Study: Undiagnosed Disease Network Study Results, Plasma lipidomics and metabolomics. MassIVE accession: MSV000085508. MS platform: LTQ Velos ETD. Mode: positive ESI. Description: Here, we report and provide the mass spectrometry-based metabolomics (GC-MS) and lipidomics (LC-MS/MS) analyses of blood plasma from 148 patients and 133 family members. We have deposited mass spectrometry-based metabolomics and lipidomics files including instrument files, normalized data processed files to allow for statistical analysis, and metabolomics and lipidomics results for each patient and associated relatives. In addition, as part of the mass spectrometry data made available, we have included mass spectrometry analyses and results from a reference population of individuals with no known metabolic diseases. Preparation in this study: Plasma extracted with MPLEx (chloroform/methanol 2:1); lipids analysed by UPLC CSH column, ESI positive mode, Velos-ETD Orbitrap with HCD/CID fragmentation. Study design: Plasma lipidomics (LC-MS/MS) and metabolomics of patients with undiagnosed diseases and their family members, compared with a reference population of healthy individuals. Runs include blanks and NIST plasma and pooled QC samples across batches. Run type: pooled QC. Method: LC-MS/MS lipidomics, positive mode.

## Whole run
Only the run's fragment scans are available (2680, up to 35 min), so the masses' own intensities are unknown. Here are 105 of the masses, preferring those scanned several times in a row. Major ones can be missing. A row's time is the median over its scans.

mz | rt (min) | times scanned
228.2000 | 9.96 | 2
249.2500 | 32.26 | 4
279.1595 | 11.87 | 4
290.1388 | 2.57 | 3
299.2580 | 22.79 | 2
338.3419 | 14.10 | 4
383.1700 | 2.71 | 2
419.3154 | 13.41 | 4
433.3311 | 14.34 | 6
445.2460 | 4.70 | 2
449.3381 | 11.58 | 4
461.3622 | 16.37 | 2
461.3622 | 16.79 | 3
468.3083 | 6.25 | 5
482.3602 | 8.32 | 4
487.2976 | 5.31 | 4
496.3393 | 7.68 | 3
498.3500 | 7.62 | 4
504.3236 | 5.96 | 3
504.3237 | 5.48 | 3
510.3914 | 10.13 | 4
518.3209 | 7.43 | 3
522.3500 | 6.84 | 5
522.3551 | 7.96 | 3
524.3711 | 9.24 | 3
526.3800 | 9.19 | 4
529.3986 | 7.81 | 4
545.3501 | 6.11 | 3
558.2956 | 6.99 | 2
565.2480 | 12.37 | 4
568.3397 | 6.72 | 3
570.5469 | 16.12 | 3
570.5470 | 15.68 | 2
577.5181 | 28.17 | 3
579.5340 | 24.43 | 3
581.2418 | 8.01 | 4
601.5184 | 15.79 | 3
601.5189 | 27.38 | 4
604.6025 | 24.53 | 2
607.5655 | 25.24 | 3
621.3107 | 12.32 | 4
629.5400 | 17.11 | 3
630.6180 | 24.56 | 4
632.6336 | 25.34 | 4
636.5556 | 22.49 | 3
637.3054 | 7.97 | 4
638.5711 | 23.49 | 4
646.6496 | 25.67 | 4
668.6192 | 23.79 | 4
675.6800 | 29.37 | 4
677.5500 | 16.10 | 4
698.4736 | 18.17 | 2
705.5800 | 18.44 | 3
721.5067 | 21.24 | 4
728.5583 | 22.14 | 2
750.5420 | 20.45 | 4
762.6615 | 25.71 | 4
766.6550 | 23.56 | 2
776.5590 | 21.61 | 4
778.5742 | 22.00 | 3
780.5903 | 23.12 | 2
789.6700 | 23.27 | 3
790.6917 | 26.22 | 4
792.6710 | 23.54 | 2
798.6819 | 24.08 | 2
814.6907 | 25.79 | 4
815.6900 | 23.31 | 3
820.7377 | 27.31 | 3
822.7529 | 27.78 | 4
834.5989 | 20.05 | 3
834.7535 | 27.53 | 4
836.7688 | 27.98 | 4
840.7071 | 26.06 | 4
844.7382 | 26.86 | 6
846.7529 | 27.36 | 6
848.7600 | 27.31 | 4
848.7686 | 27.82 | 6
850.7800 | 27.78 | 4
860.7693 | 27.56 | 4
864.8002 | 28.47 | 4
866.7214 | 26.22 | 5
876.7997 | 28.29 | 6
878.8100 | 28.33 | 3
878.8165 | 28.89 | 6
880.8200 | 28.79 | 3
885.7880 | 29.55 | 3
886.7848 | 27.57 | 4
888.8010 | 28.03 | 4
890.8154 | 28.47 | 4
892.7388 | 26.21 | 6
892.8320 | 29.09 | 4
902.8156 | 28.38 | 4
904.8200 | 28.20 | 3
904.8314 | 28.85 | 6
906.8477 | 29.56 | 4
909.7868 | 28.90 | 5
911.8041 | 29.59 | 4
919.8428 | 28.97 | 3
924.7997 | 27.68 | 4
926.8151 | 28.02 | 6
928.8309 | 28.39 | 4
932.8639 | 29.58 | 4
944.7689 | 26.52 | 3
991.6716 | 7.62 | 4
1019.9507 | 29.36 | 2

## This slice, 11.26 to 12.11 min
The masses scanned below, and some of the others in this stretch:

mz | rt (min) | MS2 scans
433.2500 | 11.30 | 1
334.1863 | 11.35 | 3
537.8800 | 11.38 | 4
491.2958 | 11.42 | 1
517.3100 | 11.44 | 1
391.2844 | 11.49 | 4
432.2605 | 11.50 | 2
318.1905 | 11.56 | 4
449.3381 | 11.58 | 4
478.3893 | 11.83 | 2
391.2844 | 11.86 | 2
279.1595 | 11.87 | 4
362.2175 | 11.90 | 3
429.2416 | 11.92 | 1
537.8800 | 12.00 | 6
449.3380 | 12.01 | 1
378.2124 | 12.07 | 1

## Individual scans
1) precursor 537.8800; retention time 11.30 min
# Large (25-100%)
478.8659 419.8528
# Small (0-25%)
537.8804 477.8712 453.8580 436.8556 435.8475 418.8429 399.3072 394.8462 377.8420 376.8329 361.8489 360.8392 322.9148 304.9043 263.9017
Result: Reads as inorganic or metal-containing ion.

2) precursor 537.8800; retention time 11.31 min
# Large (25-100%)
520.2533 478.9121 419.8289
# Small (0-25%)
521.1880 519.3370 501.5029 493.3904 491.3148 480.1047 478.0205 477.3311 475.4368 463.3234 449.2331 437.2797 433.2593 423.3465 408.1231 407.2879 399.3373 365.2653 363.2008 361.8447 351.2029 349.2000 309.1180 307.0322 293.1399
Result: Reads as inorganic or metal-containing ion. A better scan would help confirm this.

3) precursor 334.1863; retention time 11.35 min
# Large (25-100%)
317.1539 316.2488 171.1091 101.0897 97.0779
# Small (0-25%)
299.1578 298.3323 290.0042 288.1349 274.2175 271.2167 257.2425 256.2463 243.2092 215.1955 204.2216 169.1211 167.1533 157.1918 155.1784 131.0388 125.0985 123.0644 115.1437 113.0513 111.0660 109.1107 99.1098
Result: Best ion formula, uncertain: C15H28NO7+. A better scan would help confirm this.

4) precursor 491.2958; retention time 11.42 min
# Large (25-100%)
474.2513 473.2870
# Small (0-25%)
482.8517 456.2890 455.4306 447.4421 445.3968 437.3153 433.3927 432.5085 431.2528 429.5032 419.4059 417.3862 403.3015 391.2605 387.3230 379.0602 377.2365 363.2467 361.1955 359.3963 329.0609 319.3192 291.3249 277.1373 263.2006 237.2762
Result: Mass differences fit H2O to 473.2870. Ranked ion formulas (unconfirmed): C23H43N2O9+ 0.60. The first would be C23H42N2O9 as [M+H]+. Under C23H43N2O9+: peaks explained: 473.2870 C23H41N2O8+, 391.2605 C22H35N2O4+, 361.1955 C16H29N2O7+, 263.2006 C17H27O2+.

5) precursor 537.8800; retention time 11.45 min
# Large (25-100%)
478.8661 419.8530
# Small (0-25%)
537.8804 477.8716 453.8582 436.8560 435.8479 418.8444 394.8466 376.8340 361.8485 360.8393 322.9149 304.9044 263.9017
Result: Reads as inorganic or metal-containing ion.

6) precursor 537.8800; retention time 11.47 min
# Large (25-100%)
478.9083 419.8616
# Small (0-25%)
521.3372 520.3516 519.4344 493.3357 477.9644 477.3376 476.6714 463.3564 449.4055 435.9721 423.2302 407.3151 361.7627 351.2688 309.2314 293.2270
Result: Reads as inorganic or metal-containing ion. A better scan would help confirm this.

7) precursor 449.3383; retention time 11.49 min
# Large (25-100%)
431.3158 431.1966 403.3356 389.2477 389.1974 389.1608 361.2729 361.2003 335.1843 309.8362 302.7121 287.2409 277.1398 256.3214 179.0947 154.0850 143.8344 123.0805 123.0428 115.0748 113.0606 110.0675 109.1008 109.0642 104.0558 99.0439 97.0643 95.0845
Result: Best ion formula, uncertain: C26H45N2O4+. A better scan would help confirm this.

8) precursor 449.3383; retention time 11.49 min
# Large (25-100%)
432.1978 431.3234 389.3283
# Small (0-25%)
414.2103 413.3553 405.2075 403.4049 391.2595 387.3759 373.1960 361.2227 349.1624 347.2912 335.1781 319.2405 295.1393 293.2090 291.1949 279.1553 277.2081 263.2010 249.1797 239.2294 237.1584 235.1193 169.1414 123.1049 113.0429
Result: Best ion formula, uncertain: C26H45N2O4+. A better scan would help confirm this.

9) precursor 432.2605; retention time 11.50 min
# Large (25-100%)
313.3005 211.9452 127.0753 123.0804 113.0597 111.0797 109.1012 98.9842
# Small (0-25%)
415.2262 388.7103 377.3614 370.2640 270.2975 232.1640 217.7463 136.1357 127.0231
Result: By mass alone: 127.0753 C7H11O2+, 123.0804 C8H11O+, 113.0597 C6H9O2+, 109.1012 C8H13+.

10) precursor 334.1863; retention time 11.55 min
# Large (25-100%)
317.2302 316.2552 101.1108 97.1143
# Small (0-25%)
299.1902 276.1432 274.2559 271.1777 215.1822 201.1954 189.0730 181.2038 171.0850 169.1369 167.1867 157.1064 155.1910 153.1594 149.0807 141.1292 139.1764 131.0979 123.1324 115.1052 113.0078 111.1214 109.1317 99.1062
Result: Best ion formula, uncertain: C15H28NO7+. A better scan would help confirm this.

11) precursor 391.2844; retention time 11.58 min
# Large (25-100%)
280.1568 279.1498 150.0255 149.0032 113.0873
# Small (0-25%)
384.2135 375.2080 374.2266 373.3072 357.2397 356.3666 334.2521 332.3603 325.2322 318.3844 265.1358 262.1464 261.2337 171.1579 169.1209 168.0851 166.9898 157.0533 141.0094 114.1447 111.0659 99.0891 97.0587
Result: The ion is C24H39O4+. A better scan would help confirm this. Much of the strong signal is not assigned to this ion.

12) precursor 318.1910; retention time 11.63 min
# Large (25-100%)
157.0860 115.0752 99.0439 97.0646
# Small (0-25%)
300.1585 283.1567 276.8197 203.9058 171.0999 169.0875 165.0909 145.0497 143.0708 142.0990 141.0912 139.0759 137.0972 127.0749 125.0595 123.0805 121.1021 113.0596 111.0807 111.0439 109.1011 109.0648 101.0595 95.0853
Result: C15H28NO6+; most likely C15H24O6 as [M+NH4]+. No structure assigned.
Ranked candidates for C15H24O6 [M+NH4]+:
  CC=COC1C(C2COC(C)(C)O2)OC2OC(C)(C)OC21 11%
  not listed 89%
Peak formulas, by exact mass:
  95.0853 = C7H11+
  97.0646 = C6H9O+
  99.0439 = C5H7O2+
  101.0595 = C5H9O2+
  109.0648 = C7H9O+
  113.0596 = C6H9O2+
  115.0752 = C6H11O2+
  123.0805 = C8H11O+
  125.0595 = C7H9O2+
  127.0749 = C7H11O2+
  141.0912 = C8H13O2+
  145.0497 = C6H9O4+
  157.0860 = C8H13O3+

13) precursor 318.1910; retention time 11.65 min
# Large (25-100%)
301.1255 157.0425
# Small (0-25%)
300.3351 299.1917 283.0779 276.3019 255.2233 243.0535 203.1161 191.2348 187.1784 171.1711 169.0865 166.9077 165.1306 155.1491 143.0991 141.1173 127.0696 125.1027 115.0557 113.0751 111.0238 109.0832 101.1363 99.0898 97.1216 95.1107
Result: The ion is C15H28NO6+. A better scan would help confirm this. Much of the strong signal is not assigned to this ion.

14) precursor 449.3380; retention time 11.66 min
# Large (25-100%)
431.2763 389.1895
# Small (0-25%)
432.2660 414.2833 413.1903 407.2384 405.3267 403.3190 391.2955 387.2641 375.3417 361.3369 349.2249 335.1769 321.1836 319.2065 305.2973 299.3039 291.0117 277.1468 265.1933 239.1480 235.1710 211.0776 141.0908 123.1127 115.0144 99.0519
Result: Best ion formula, uncertain: C26H45N2O4+. A better scan would help confirm this.

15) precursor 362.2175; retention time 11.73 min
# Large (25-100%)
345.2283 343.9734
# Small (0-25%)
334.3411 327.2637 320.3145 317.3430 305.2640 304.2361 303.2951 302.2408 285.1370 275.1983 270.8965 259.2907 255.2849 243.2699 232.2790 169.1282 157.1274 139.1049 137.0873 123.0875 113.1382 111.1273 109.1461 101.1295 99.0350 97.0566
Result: The ion is C17H32NO7+. A better scan would help confirm this.

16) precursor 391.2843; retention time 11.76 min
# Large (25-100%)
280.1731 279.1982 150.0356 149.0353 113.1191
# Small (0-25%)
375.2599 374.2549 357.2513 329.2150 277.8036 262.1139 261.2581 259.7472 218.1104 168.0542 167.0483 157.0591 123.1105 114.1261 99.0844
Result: Best ion formula, uncertain: C24H39O4+. A better scan would help confirm this. Much of the strong signal is not assigned to this ion.

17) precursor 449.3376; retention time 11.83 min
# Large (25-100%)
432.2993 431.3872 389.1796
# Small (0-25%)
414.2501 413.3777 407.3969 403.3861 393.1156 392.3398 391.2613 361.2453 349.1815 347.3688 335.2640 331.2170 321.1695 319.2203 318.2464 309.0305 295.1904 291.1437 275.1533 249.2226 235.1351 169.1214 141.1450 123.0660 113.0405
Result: Best ion formula, uncertain: C26H45N2O4+. A better scan would help confirm this.

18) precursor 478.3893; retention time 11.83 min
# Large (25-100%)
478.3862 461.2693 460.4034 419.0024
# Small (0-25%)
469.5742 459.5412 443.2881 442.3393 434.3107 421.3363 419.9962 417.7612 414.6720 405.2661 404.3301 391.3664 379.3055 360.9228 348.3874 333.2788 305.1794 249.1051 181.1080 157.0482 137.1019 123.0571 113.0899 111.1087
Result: Best ion formula, uncertain: C29H52NO4+. A better scan would help confirm this. Much of the strong signal is not assigned to this ion.

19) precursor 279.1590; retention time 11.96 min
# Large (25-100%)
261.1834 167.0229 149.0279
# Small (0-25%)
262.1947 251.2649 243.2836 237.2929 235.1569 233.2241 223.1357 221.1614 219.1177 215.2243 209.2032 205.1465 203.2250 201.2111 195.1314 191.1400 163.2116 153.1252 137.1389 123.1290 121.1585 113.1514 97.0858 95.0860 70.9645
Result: The ion is C16H23O4+. A better scan would help confirm this. Much of the strong signal is not assigned to this ion.

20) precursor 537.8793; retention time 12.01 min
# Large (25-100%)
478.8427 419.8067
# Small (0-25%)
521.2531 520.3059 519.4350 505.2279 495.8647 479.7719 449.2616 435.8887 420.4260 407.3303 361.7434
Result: Reads as inorganic or metal-containing ion. A better scan would help confirm this.

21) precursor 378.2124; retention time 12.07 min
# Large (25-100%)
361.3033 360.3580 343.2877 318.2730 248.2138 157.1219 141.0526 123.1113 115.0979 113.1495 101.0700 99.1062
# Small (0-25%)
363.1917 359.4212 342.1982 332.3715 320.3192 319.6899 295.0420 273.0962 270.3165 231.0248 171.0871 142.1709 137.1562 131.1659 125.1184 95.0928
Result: By mass alone: 171.0871 C6H11N4O2+, 115.0979 C4H11N4+.

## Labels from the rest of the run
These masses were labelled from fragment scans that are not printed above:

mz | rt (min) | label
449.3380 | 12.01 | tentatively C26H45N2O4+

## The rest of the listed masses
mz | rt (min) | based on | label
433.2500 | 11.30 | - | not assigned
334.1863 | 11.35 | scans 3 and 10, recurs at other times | tentatively C15H28NO7+ (perhaps background, or a peak's tail)
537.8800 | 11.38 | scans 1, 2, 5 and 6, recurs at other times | probably an inorganic or metal-containing ion (perhaps background, or a peak's tail)
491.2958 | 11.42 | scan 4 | not assigned
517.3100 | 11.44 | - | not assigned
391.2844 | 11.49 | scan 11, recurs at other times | probably C24H39O4+ (the spectrum may be mixed) (perhaps background, or a peak's tail)
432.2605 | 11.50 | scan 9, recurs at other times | not assigned (perhaps background, or a peak's tail)
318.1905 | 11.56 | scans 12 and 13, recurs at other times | probably C15H24O6 [M+NH4]+ (perhaps background, or a peak's tail)
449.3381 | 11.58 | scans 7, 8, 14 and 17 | tentatively C26H45N2O4+
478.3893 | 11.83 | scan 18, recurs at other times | tentatively C29H52NO4+ (the spectrum may be mixed) (perhaps background, or a peak's tail)
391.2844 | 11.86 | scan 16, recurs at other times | tentatively C24H39O4+ (the spectrum may be mixed) (perhaps background, or a peak's tail)
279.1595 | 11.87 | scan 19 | probably C16H23O4+ (the spectrum may be mixed)
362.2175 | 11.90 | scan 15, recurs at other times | probably C17H32NO7+ (perhaps background, or a peak's tail)
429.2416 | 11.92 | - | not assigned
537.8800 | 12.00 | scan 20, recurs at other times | probably an inorganic or metal-containing ion (perhaps background, or a peak's tail)
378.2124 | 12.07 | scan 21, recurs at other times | not assigned (perhaps background, or a peak's tail)